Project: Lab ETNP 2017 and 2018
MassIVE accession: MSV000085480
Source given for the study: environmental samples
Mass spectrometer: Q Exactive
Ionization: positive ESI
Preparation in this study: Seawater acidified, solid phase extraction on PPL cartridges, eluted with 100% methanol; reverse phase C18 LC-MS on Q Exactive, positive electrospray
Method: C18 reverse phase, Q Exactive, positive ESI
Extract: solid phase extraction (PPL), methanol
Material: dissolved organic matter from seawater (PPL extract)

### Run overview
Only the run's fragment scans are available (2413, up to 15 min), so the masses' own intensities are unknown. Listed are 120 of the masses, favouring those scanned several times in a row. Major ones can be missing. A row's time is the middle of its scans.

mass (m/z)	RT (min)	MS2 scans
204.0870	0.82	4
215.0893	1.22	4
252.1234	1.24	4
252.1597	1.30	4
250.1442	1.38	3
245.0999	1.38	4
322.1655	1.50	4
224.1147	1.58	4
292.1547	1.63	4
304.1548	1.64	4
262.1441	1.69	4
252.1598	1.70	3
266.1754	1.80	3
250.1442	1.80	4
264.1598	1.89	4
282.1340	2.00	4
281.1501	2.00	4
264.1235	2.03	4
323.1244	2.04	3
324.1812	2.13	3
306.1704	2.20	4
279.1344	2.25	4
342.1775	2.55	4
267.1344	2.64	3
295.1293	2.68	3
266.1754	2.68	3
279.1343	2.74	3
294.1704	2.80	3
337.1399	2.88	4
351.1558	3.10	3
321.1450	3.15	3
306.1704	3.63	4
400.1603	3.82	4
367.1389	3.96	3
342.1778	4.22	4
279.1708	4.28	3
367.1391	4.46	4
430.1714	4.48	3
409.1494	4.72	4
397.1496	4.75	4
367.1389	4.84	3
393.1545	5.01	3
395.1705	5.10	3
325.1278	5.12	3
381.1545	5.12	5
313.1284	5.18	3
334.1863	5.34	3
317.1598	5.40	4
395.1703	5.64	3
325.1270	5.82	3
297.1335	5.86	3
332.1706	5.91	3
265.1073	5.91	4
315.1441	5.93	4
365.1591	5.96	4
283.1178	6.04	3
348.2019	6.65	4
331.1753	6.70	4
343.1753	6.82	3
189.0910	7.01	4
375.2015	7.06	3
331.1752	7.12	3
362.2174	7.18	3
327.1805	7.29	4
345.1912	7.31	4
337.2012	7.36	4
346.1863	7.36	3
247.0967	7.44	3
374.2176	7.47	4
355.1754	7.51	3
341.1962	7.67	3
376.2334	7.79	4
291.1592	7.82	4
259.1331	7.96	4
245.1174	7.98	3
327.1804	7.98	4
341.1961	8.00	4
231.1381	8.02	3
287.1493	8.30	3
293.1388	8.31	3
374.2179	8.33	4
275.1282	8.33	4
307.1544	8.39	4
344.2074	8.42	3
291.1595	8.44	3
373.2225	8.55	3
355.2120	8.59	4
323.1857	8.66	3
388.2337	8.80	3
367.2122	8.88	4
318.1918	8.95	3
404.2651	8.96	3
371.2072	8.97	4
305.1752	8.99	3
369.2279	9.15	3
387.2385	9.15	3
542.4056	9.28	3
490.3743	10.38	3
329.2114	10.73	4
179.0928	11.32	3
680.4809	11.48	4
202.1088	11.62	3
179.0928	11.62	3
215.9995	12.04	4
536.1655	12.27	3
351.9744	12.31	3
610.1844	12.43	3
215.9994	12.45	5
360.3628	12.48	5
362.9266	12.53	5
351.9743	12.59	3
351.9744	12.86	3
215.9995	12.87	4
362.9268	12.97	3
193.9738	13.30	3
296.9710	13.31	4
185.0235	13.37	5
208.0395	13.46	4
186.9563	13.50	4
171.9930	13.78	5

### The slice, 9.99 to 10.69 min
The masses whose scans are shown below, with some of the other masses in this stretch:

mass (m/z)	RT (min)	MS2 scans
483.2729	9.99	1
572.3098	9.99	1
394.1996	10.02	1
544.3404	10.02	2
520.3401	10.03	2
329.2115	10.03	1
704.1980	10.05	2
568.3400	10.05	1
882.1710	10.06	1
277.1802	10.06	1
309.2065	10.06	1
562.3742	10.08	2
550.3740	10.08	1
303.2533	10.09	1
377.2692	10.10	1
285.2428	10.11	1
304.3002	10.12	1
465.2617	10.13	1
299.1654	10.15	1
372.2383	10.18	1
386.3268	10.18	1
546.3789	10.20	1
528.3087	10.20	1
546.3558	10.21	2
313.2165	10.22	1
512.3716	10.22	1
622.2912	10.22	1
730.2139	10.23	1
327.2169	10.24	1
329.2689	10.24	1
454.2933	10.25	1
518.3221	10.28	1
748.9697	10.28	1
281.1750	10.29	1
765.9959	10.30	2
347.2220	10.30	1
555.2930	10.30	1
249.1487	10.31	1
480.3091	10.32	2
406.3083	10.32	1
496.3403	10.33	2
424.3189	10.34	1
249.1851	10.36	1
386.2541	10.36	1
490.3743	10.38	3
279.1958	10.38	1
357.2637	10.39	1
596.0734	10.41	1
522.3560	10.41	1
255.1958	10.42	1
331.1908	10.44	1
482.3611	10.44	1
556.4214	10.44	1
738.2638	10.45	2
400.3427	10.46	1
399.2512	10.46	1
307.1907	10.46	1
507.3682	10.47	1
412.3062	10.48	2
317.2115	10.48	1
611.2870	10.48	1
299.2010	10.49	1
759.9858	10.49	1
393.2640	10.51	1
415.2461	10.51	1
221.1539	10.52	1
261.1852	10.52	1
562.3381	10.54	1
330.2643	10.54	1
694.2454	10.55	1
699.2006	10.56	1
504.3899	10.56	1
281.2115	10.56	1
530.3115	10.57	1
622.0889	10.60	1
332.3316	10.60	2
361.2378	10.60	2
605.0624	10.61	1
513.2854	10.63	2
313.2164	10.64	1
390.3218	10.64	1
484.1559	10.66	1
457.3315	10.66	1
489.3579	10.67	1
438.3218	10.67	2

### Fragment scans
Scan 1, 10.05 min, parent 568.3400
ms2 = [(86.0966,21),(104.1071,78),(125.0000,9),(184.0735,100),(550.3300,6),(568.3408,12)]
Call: lysophosphatidylcholine; LPC 22:6; C30H50NO7P; [M+H]+. Double-bond position and branching are not determined.
Peak formulas, by exact mass: 86.0966 C5H12N+; 104.1071 C5H14NO+; 125.0000 C2H6O4P+; 184.0735 C5H15NO4P+; 550.3300 C30H49NO6P+ (H2O lost); 568.3408 C30H51NO7P+ precursor

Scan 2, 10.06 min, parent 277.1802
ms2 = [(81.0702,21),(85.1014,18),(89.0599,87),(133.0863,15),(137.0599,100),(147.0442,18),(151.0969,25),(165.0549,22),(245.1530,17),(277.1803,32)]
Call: Ion formula C17H25O3+; adduct and structure open. (p = 1.00).
Peak formulas, by exact mass: 81.0702 C6H9+; 85.1014 C6H13+; 137.0599 C8H9O2+; 147.0442 C9H7O2+; 165.0549 C9H9O3+; 245.1530 C16H21O2+ (CH4O lost); 277.1803 C17H25O3+ precursor

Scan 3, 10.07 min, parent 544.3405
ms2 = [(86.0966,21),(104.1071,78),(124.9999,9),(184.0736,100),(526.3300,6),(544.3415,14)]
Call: Fragments are those of a lysophosphatidylcholine. Mass fits LPC 20:4, C28H50NO7P, as [M+H]+. The chain is known only by its carbons and double bonds.
Peak formulas, by exact mass: 86.0966 C5H12N+; 104.1071 C5H14NO+; 124.9999 C2H6O4P+; 184.0736 C5H15NO4P+; 526.3300 C28H49NO6P+ (H2O lost); 544.3415 C28H51NO7P+ precursor

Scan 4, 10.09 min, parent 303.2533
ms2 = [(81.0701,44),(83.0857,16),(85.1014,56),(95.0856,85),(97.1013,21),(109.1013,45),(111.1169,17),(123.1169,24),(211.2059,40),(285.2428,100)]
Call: Level 3: C17H34O4 | [M+H]+ | MG 14:0 or isomer. The spectrum gives chain length, not branching or attachment site.
Peak formulas, by exact mass: 81.0701 C6H9+; 83.0857 C6H11+; 85.1014 C6H13+; 95.0856 C7H11+; 97.1013 C7H13+; 109.1013 C8H13+; 111.1169 C8H15+; 123.1169 C9H15+; 211.2059 C14H27O+ (C3H8O3 lost); 285.2428 C17H33O3+ (H2O lost)

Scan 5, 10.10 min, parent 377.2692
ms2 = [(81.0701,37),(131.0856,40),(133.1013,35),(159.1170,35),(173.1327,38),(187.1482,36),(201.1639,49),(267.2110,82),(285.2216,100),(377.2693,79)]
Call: Ion formula C23H37O4+; adduct and structure open. (p = 1.00).
Peak formulas, by exact mass: 81.0701 C6H9+; 131.0856 C10H11+; 133.1013 C10H13+; 159.1170 C12H15+; 173.1327 C13H17+; 187.1482 C14H19+; 201.1639 C15H21+; 267.2110 C20H27+; 285.2216 C20H29O+ (C3H8O3 lost); 377.2693 C23H37O4+ precursor

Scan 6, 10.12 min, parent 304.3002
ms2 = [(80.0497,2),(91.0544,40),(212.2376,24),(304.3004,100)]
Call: Ion formula C21H38N+; adduct and structure open. (p = 1.00).
Peak formulas, by exact mass: 80.0497 C5H6N+; 91.0544 C7H7+; 212.2376 C14H30N+ (C7H8 lost); 304.3004 C21H38N+ precursor

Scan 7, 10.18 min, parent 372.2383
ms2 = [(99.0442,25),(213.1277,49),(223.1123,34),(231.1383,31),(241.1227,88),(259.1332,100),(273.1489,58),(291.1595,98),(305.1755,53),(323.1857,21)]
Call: Ion C19H34NO6+, likely [M+NH4]+ of C19H30O6; structure open. (p = 0.97).
Peak formulas, by exact mass: 99.0442 C5H7O2+; 241.1227 C16H17O2+; 259.1332 C16H19O3+; 273.1489 C17H21O3+; 291.1595 C17H23O4+; 305.1755 C18H25O4+; 323.1857 C18H27O5+

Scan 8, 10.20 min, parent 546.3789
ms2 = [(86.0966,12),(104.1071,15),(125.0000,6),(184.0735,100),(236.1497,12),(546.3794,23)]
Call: [M+H]+ of LDGTS 22:6, C32H51NO6 (rule-based lipid annotation).
Peak formulas, by exact mass: 236.1497 C10H22NO5+; 546.3794 C32H52NO6+ precursor

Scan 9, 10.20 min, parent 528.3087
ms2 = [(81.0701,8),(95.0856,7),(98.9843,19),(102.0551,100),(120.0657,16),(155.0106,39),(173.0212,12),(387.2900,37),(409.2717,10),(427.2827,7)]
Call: lysophosphatidylethanolamine; LPE 22:5; C27H46NO7P; [M+H]+.
Peak formulas, by exact mass: 81.0701 C6H9+; 95.0856 C7H11+; 98.9843 H4O4P+; 102.0551 C4H8NO2+; 120.0657 C4H10NO3+; 155.0106 C3H8O5P+; 173.0212 C3H10O6P+; 387.2900 C25H39O3+; 409.2717 C20H42O6P+

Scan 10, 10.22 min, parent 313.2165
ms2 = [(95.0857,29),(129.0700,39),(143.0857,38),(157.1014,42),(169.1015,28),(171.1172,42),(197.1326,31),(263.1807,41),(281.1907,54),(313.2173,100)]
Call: Ion formula C21H29O2+; adduct and structure open. (p = 1.00).
Peak formulas, by exact mass: 95.0857 C7H11+; 129.0700 C10H9+; 143.0857 C11H11+; 157.1014 C12H13+; 169.1015 C13H13+; 171.1172 C13H15+; 197.1326 C15H17+; 263.1807 C20H23+; 281.1907 C20H25O+ (CH4O lost); 313.2173 C21H29O2+ precursor

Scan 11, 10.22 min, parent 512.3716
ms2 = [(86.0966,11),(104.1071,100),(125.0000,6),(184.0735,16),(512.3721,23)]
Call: Ion formula C25H55NO7P+; adduct and structure open. (p = 0.99).
Peak formulas, by exact mass: 86.0966 C5H12N+; 104.1071 C5H14NO+; 125.0000 C2H6O4P+; 184.0735 C5H15NO4P+; 512.3721 C25H55NO7P+ precursor

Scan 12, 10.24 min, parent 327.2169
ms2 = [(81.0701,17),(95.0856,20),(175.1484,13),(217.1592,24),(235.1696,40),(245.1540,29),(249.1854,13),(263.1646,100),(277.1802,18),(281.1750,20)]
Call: Ion C18H31O5+, likely [M+H]+ of C18H30O5; structure open. (p = 0.94).
Peak formulas, by exact mass: 81.0701 C6H9+; 95.0856 C7H11+; 175.1484 C13H19+; 217.1592 C15H21O+; 235.1696 C15H23O2+ (C3H8O3 lost); 245.1540 C16H21O2+; 249.1854 C16H25O2+ (C2H6O3 lost); 263.1646 C16H23O3+; 277.1802 C17H25O3+; 281.1750 C16H25O4+ (C2H6O lost)

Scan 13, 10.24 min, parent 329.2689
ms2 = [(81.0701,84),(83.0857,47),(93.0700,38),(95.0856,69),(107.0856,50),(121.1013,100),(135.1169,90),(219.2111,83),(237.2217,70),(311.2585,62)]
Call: Ion formula C19H37O4+; adduct and structure open. (p = 1.00).
Peak formulas, by exact mass: 81.0701 C6H9+; 83.0857 C6H11+; 93.0700 C7H9+; 95.0856 C7H11+; 107.0856 C8H11+; 121.1013 C9H13+; 135.1169 C10H15+; 219.2111 C16H27+; 237.2217 C16H29O+ (C3H8O3 lost); 311.2585 C19H35O3+ (H2O lost)

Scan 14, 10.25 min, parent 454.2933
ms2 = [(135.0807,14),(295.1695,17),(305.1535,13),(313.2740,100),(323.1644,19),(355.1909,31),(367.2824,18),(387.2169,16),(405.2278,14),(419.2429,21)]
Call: Lipid: LPE 16:0 (C21H44NO7P, [M+H]+).
Peak formulas, by exact mass: 135.0807 C9H11O+; 313.2740 C19H37O3+

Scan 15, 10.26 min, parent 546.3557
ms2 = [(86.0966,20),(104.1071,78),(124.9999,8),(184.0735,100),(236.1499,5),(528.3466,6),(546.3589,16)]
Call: Level 3: LPC 20:3 | C28H52NO7P | [M+H]+. Double-bond position and branching are not determined.
Peak formulas, by exact mass: 86.0966 C5H12N+; 104.1071 C5H14NO+; 124.9999 C2H6O4P+; 184.0735 C5H15NO4P+; 528.3466 C28H51NO6P+ (H2O lost); 546.3589 C28H53NO7P+ precursor

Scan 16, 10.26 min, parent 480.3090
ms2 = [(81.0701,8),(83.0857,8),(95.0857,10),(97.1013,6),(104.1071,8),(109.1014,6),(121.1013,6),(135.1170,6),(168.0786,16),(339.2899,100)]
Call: Level 3: LPE 18:1 | C23H46NO7P | [M+H]+. Double-bond position and branching are not determined.
Peak formulas, by exact mass: 81.0701 C6H9+; 83.0857 C6H11+; 95.0857 C7H11+; 97.1013 C7H13+; 109.1014 C8H13+; 121.1013 C9H13+; 135.1170 C10H15+; 168.0786 C5H15NO3P+; 339.2899 C21H39O3+

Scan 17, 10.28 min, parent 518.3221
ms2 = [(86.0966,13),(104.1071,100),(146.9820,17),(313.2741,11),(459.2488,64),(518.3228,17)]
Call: [M+Na]+ of LPC 16:0, C24H50NO7P; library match, given at the level the spectrum supports.
Peak formulas, by exact mass: 86.0966 C5H12N+; 104.1071 C5H14NO+; 146.9820 C2H5NaO4P+; 313.2741 C19H37O3+; 459.2488 C21H41NaO7P+ (C3H9N lost); 518.3228 C24H50NNaO7P+ precursor

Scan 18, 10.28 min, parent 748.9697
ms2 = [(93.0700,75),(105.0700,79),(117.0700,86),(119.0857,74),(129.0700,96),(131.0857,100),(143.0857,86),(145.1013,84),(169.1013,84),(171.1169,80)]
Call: By mass alone: 171.1169 C13H15+, 169.1013 C13H13+, 145.1013 C11H13+, 143.0857 C11H11+, 131.0857 C10H11+, 129.0700 C10H9+, 119.0857 C9H11+, 117.0700 C9H9+, 105.0700 C8H9+, 93.0700 C7H9+. No confident formula. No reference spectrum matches.

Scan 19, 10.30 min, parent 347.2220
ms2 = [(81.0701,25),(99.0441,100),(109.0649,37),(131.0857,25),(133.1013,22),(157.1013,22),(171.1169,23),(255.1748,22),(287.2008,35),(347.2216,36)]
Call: Ion C21H31O4+, likely [M+H]+ of C21H30O4; structure open. (p = 0.84).
Structure candidates for C21H30O4 [M+H]+, most likely first: Corticosterone, CC12CCC(=O)C=C1CCC1C2C(O)CC2(C)C(C(=O)CO)CCC12 (0.16); C=C1CCC2CCC34OC3(C(CC(C)=CC(=O)C1)OC4OC)C2(C)C (0.03); other (0.81)
Peak formulas, by exact mass: 81.0701 C6H9+; 99.0441 C5H7O2+; 109.0649 C7H9O+; 131.0857 C10H11+; 133.1013 C10H13+; 157.1013 C12H13+; 171.1169 C13H15+; 255.1748 C18H23O+ (C3H8O3 lost); 287.2008 C19H27O2+ (C2H4O2 lost); 347.2216 C21H31O4+ precursor

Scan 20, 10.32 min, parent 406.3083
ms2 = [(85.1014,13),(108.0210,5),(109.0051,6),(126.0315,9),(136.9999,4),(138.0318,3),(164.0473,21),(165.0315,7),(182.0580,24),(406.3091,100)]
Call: Ion formula C21H45NO4P+; adduct and structure open. Another ion of the same compound would help confirm this. (p = 0.95).
Peak formulas, by exact mass: 85.1014 C6H13+; 109.0051 C2H6O3P+; 126.0315 C2H9NO3P+; 136.9999 C3H6O4P+; 138.0318 C3H9NO3P+; 164.0473 C5H11NO3P+; 165.0315 C5H10O4P+; 182.0580 C5H13NO4P+; 406.3091 C21H45NO4P+ precursor

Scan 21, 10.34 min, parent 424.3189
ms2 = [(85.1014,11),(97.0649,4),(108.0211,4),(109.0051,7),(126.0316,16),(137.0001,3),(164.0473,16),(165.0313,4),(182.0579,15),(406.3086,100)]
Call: Ion C21H47NO5P+, likely [M+H]+ of C21H46NO5P; structure open. (p = 0.95).
Structure candidates for C21H46NO5P [M+H]+, most likely first: CCCCCCCCCCCCCCCCOCC(O)COP(=O)(O)CCN (in silico) (0.17); other (0.83)
Peak formulas, by exact mass: 85.1014 C6H13+; 97.0649 C6H9O+; 109.0051 C2H6O3P+; 126.0316 C2H9NO3P+; 164.0473 C5H11NO3P+; 165.0313 C5H10O4P+; 182.0579 C5H13NO4P+; 406.3086 C21H45NO4P+ (H2O lost)

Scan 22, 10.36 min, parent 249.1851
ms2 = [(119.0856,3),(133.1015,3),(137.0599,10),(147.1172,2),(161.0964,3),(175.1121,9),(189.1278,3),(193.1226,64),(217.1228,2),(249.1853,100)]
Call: Ion formula C16H25O2+; adduct and structure open. (p = 1.00).
Peak formulas, by exact mass: 119.0856 C9H11+; 133.1015 C10H13+; 137.0599 C8H9O2+; 161.0964 C11H13O+ (C5H12O lost); 175.1121 C12H15O+ (C4H10O lost); 189.1278 C13H17O+ (C3H8O lost); 193.1226 C12H17O2+ (C4H8 lost); 249.1853 C16H25O2+ precursor

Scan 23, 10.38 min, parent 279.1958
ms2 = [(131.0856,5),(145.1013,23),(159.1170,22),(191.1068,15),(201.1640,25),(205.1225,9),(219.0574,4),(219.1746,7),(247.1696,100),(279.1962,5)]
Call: Ion formula C17H27O3+; adduct and structure open. (p = 1.00).
Peak formulas, by exact mass: 131.0856 C10H11+; 145.1013 C11H13+; 159.1170 C12H15+; 191.1068 C12H15O2+ (C5H12O lost); 201.1640 C15H21+ (C2H6O3 lost); 205.1225 C13H17O2+ (C4H10O lost); 219.1746 C15H23O+ (C2H4O2 lost); 247.1696 C16H23O2+ (CH4O lost); 279.1962 C17H27O3+ precursor

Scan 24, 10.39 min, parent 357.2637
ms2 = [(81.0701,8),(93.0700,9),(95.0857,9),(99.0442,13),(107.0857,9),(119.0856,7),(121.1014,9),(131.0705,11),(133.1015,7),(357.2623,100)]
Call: Ion C20H37O5+, likely [M+H]+ of C20H36O5; structure open. (p = 0.85).
Peak formulas, by exact mass: 81.0701 C6H9+; 93.0700 C7H9+; 95.0857 C7H11+; 99.0442 C5H7O2+; 107.0857 C8H11+; 119.0856 C9H11+; 121.1014 C9H13+; 131.0705 C6H11O3+; 133.1015 C10H13+; 357.2623 C20H37O5+ precursor

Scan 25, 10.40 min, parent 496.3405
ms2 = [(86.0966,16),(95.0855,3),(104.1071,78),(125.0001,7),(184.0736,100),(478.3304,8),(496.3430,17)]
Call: Comes out with scan 17, and the two masses fit one molecule, C24H50NO7P, as [M+Na]+ there and [M+H]+ here. [M+H]+ of LPC 16:0, C24H50NO7P (rule-based lipid annotation). Branching and the place of the chain on the backbone are not determined.
Peak formulas, by exact mass: 86.0966 C5H12N+; 104.1071 C5H14NO+; 125.0001 C2H6O4P+; 184.0736 C5H15NO4P+; 478.3304 C24H49NO6P+ (H2O lost); 496.3430 C24H51NO7P+ precursor

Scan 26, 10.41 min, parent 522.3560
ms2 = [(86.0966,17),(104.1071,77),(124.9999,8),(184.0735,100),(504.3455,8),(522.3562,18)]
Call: Level 3: LPC 18:1 | C26H52NO7P | [M+H]+.
Peak formulas, by exact mass: 86.0966 C5H12N+; 104.1071 C5H14NO+; 124.9999 C2H6O4P+; 184.0735 C5H15NO4P+; 504.3455 C26H51NO6P+ (H2O lost); 522.3562 C26H53NO7P+ precursor

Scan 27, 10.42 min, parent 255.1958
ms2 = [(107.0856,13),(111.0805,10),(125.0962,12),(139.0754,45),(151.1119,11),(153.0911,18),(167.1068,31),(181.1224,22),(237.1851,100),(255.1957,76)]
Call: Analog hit: b-Caryophyllene oxide | C=C1CCC2OC2(C)CCC2C1CC2(C)C | [M+H]+ | delta +34.0055 | +H2O2. Formula C15H26O3, [M+H]+. Probably two hydroxyls across a double bond; the site is not known. The link is tentative.
Peak formulas, by exact mass: 107.0856 C8H11+; 111.0805 C7H11O+; 125.0962 C8H13O+; 139.0754 C8H11O2+; 151.1119 C10H15O+; 153.0911 C9H13O2+; 167.1068 C10H15O2+ (C5H12O lost); 181.1224 C11H17O2+ (C4H10O lost); 237.1851 C15H25O2+ (H2O lost); 255.1957 C15H27O3+ precursor

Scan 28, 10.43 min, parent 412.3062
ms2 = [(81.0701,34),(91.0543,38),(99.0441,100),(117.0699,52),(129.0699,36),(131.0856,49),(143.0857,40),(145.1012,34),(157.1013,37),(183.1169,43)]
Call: Ion formula C23H42NO5+; adduct and structure open. (p = 0.97).
Peak formulas, by exact mass: 81.0701 C6H9+; 91.0543 C7H7+; 99.0441 C5H7O2+; 117.0699 C9H9+; 129.0699 C10H9+; 131.0856 C10H11+; 143.0857 C11H11+; 145.1012 C11H13+; 157.1013 C12H13+; 183.1169 C14H15+

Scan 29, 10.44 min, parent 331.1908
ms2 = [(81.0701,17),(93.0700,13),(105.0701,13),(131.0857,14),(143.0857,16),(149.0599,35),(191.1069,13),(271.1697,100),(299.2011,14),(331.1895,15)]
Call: Ion C20H27O4+, likely [M+H]+ of C20H26O4; structure open. (p = 0.77).
Peak formulas, by exact mass: 81.0701 C6H9+; 93.0700 C7H9+; 105.0701 C8H9+; 131.0857 C10H11+; 143.0857 C11H11+; 149.0599 C9H9O2+; 191.1069 C12H15O2+; 271.1697 C18H23O2+ (C2H4O2 lost); 331.1895 C20H27O4+ precursor

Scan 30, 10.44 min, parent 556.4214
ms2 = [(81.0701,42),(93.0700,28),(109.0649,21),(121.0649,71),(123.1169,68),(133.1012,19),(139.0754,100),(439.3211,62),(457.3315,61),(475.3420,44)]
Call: Ion C31H58NO7+, likely [M+NH4]+ of C31H54O7; structure open. (p = 0.97).
Peak formulas, by exact mass: 81.0701 C6H9+; 93.0700 C7H9+; 109.0649 C7H9O+; 121.0649 C8H9O+; 123.1169 C9H15+; 133.1012 C10H13+; 139.0754 C8H11O2+; 439.3211 C29H43O3+; 457.3315 C29H45O4+; 475.3420 C29H47O5+

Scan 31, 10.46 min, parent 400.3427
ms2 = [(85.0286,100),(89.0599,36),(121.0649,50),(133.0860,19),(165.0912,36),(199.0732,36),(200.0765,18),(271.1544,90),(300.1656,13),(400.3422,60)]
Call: acylcarnitine; CAR 16:0; C23H45NO4; [M+H]+.
Peak formulas, by exact mass: 85.0286 C4H5O2+; 121.0649 C8H9O+; 165.0912 C10H13O2+; 400.3422 C23H46NO4+ precursor

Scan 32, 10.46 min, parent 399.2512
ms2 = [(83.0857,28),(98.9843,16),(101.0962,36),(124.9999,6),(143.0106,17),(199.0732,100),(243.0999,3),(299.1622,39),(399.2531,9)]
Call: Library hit: Tri(butoxyethyl)phosphate; C18H39O7P; [M+H]+; C(CC)COCCOP(=O)(OCCOCCCC)OCCOCCCC.
Peak formulas, by exact mass: 83.0857 C6H11+; 98.9843 H4O4P+; 101.0962 C6H13O+ (*CCOCCCC); 124.9999 C2H6O4P+; 143.0106 C2H8O5P+; 199.0732 C6H16O5P+; 243.0999 C8H20O6P+; 299.1622 C12H28O6P+ (*OP(=O)(OCCOCCCC)OCCOCCCC); 399.2531 C18H40O7P+ precursor

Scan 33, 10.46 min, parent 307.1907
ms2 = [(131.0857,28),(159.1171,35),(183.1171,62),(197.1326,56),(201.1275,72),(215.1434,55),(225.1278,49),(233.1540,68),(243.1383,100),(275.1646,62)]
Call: Ion formula C18H27O4+; adduct and structure open. (p = 1.00).
Peak formulas, by exact mass: 131.0857 C10H11+; 159.1171 C12H15+; 197.1326 C15H17+; 201.1275 C14H17O+; 215.1434 C15H19O+ (C3H8O3 lost); 225.1278 C16H17O+; 233.1540 C15H21O2+ (C3H6O2 lost); 243.1383 C16H19O2+; 275.1646 C17H23O3+ (CH4O lost)

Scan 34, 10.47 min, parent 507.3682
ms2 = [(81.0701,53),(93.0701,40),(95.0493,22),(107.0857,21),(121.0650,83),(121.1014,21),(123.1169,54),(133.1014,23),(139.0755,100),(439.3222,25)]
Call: Ion formula C30H51O6+; adduct and structure open. (p = 1.00).
Peak formulas, by exact mass: 81.0701 C6H9+; 93.0701 C7H9+; 95.0493 C6H7O+; 107.0857 C8H11+; 121.0650 C8H9O+; 121.1014 C9H13+; 123.1169 C9H15+; 133.1014 C10H13+; 139.0755 C8H11O2+; 439.3222 C29H43O3+

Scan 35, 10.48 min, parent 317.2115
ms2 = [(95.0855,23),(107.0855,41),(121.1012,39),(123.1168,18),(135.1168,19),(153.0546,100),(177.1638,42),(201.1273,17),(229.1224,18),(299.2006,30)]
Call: Ion formula C20H29O3+; adduct and structure open. (p = 1.00).
Peak formulas, by exact mass: 95.0855 C7H11+; 107.0855 C8H11+; 121.1012 C9H13+; 123.1168 C9H15+; 135.1168 C10H15+; 153.0546 C8H9O3+; 177.1638 C13H21+; 201.1273 C14H17O+; 229.1224 C15H17O2+ (C5H12O lost); 299.2006 C20H27O2+ (H2O lost)

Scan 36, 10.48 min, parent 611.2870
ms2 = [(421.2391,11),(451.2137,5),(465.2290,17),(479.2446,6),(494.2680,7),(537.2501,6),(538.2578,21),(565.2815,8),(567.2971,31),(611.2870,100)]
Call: Ion C35H39N4O6+, likely [M+H]+ of C35H38N4O6; structure open. (p = 0.97).
Structure candidates for C35H38N4O6 [M+H]+, most likely first: CCC1=C(C)C2=NC1=CC1=NC(=C(CC(=O)OC)C3=NC(=CC4=NC(=C2)C(CC)=C4C)C(C)C3CCC(=O)O)C(C(=O)O)=C1C (in silico) (0.06); CCC1c2cc3[nH]c4c(c3C)C(=O)C(C(=O)O)c4c3nc(cc4[nH]c(cc(n2)C1C)c(C(C)=O)c4C)C(C)C3CCC(=O)OC (0.06); other (0.88)
Peak formulas, by exact mass: 465.2290 C29H29N4O2+; 479.2446 C30H31N4O2+; 537.2501 C32H33N4O4+ (C3H6O2 lost); 565.2815 C34H37N4O4+ (CH2O2 lost); 567.2971 C34H39N4O4+ (CO2 lost); 611.2870 C35H39N4O6+ precursor

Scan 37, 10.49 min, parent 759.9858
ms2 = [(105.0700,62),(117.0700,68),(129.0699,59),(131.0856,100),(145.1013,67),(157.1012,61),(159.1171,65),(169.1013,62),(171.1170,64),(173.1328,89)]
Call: By mass alone: 173.1328 C13H17+, 171.1170 C13H15+, 169.1013 C13H13+, 159.1171 C12H15+, 157.1012 C12H13+, 145.1013 C11H13+, 131.0856 C10H11+, 129.0699 C10H9+, 117.0700 C9H9+, 105.0700 C8H9+. No confident formula. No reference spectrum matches.

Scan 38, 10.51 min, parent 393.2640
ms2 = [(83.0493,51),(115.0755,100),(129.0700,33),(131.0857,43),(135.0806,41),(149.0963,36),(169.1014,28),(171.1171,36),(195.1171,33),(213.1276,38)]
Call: Ion C23H37O5+, likely [M+H]+ of C23H36O5; structure open. (p = 0.84).
Structure candidates for C23H36O5 [M+H]+, most likely first: CCCCCC(C)(C#CC=CC=CC=CC(O)C(O)CCCC(=O)OC)OC (0.06); Viprostol, C=CC(O)(CC=CC1C(O)CC(=O)C1CC=CCCCC(=O)OC)CCCC (0.05); other (0.89)
Peak formulas, by exact mass: 83.0493 C5H7O+; 115.0755 C6H11O2+; 129.0700 C10H9+; 131.0857 C10H11+; 135.0806 C9H11O+; 149.0963 C10H13O+; 169.1014 C13H13+; 171.1171 C13H15+; 195.1171 C15H15+; 213.1276 C15H17O+

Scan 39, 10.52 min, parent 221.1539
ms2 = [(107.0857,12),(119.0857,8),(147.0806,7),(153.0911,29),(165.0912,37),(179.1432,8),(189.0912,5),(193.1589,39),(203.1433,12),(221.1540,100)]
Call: Ion formula C14H21O2+; adduct and structure open. (p = 1.00).
Peak formulas, by exact mass: 107.0857 C8H11+; 119.0857 C9H11+; 147.0806 C10H11O+ (C4H10O lost); 153.0911 C9H13O2+ (C5H8 lost); 165.0912 C10H13O2+ (C4H8 lost); 179.1432 C12H19O+ (C2H2O lost); 193.1589 C13H21O+ (CO lost); 203.1433 C14H19O+ (H2O lost); 221.1540 C14H21O2+ precursor

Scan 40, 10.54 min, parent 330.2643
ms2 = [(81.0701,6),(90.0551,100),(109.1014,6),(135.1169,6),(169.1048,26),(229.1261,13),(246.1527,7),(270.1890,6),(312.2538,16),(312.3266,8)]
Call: Ion C18H36NO4+, likely [M+H]+ of C18H35NO4; structure open. (p = 0.99).
Peak formulas, by exact mass: 81.0701 C6H9+; 90.0551 C3H8NO2+; 109.1014 C8H13+; 135.1169 C10H15+; 312.2538 C18H34NO3+ (H2O lost)

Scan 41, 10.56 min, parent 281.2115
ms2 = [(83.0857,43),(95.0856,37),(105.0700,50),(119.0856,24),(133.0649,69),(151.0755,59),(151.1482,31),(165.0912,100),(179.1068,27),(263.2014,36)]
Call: Ion formula C17H29O3+; adduct and structure open. (p = 1.00).
Peak formulas, by exact mass: 83.0857 C6H11+; 95.0856 C7H11+; 105.0700 C8H9+; 119.0856 C9H11+; 133.0649 C9H9O+; 151.0755 C9H11O2+; 151.1482 C11H19+; 165.0912 C10H13O2+; 179.1068 C11H15O2+; 263.2014 C17H27O2+ (H2O lost)

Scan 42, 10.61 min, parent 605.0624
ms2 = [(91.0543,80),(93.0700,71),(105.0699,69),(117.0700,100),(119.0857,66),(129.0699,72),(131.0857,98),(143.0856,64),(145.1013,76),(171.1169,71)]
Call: Ranked ion formulas (unconfirmed): C22H21O20+, score 0.88. Top candidate: [M+H]+ of C22H20O20. Under C22H21O20+: assigned ions: 171.1169 C13H15+, 145.1013 C11H13+, 143.0856 C11H11+, 131.0857 C10H11+, 129.0699 C10H9+, 119.0857 C9H11+, 117.0700 C9H9+, 105.0699 C8H9+, 93.0700 C7H9+, 91.0543 C7H7+. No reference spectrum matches.

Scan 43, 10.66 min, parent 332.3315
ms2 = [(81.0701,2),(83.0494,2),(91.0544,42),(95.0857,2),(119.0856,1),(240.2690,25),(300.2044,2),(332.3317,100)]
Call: Benzyl-dimethyl-tetradecylammonium, CCCCCCCCCCCCCC[N+](C)(C)Cc1ccccc1 or a close isomer (C23H42N, [M]+). (p = 0.93).
Peak formulas, by exact mass: 81.0701 C6H9+; 91.0544 C7H7+; 240.2690 C16H34N+ (C7H8 lost); 332.3317 C23H42N+ precursor

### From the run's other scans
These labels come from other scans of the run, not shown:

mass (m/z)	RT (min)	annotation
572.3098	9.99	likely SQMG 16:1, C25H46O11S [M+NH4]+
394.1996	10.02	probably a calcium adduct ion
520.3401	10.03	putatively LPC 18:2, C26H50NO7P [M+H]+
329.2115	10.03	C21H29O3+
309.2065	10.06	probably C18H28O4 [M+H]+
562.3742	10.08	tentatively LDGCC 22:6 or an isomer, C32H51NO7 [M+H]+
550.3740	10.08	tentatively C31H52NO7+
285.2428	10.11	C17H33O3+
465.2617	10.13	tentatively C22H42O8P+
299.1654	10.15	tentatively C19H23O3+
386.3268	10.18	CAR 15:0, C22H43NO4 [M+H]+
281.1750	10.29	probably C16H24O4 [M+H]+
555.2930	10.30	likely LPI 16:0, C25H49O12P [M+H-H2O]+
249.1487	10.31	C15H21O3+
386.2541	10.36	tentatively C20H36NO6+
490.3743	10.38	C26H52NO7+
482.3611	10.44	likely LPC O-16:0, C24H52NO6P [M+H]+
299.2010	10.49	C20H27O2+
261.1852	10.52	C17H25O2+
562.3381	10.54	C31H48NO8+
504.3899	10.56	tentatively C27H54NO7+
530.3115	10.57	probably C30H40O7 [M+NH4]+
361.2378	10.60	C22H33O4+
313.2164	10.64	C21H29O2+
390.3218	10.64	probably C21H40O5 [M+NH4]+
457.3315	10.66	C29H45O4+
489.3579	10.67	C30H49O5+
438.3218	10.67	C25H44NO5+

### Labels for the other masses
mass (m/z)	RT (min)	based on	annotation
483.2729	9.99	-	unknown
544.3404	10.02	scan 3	LPC 20:4, C28H50NO7P [M+H]+
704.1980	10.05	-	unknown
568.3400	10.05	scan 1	LPC 22:6, C30H50NO7P [M+H]+
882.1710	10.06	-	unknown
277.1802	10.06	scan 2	C17H25O3+
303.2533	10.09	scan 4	tentatively MG 14:0 or an isomer, C17H34O4 [M+H]+
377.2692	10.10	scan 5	C23H37O4+
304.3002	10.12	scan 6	C21H38N+
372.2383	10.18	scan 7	probably C19H30O6 [M+NH4]+
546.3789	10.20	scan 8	LDGTS 22:6, C32H51NO6 [M+H]+
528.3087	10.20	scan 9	LPE 22:5, C27H46NO7P [M+H]+
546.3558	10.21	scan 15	LPC 20:3, C28H52NO7P [M+H]+
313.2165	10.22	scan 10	C21H29O2+
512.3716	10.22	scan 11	C25H55NO7P+
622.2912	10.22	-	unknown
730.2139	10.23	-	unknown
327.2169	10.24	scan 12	probably C18H30O5 [M+H]+
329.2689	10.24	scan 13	C19H37O4+
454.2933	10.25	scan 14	LPE 16:0, C21H44NO7P [M+H]+
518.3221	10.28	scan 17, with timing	probably [M+Na]+ of the molecule that gives 496.3403 (LPC 16:0)
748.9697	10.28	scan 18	unknown
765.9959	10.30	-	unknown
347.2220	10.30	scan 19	probably C21H30O4 [M+H]+
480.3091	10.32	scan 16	LPE 18:1, C23H46NO7P [M+H]+
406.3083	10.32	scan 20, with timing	probably [M+H-H2O]+ of the molecule that gives 424.3189 (C21H46NO5P)
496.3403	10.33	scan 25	LPC 16:0, C24H50NO7P [M+H]+
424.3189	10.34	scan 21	probably C21H46NO5P [M+H]+
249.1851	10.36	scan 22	C16H25O2+
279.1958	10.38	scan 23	C17H27O3+
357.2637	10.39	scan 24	probably C20H36O5 [M+H]+
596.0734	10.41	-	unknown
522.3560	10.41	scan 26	LPC 18:1, C26H52NO7P [M+H]+
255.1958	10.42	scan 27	probably C15H26O3 [M+H]+
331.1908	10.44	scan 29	probably C20H26O4 [M+H]+
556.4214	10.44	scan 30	probably C31H54O7 [M+NH4]+
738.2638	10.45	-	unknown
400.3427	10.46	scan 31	CAR 16:0, C23H45NO4 [M+H]+
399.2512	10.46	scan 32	putatively Tri(butoxyethyl)phosphate, C18H39O7P [M+H]+, usually a lab contaminant
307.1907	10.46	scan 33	C18H27O4+
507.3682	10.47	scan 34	C30H51O6+
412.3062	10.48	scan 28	C23H42NO5+
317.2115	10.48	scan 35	C20H29O3+
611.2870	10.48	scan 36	probably C35H38N4O6 [M+H]+
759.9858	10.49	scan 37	unknown
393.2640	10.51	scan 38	probably C23H36O5 [M+H]+
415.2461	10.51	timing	probably [M+Na]+ of the molecule that gives 393.2640 (C23H36O5)
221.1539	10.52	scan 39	C14H21O2+
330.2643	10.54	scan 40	probably C18H35NO4 [M+H]+
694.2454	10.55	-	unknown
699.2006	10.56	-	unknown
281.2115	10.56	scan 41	C17H29O3+
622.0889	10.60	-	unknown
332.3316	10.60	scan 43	Benzyl-dimethyl-tetradecylammonium or an isomer, C23H42N [M]+, usually a lab contaminant
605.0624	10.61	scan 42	unknown
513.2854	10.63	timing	probably [M+H]+ of the molecule that gives 530.3115 (C30H40O7)
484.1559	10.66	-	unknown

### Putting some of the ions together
- At 10.33 min, 2 masses probably come from one molecule, LPC 16:0 (C24H50NO7P): 496.3403 [M+H]+ and 518.3221 [M+Na]+.
- At 10.34 min, 2 masses probably come from one molecule, C21H46NO5P: 424.3189 [M+H]+ and 406.3083 [M+H-H2O]+.
- At 10.51 min, 2 masses probably come from one molecule, C23H36O5: 393.2640 [M+H]+ and 415.2461 [M+Na]+.
- At 10.57 min, 2 masses probably come from one molecule, C30H40O7: 530.3115 [M+NH4]+ and 513.2854 [M+H]+.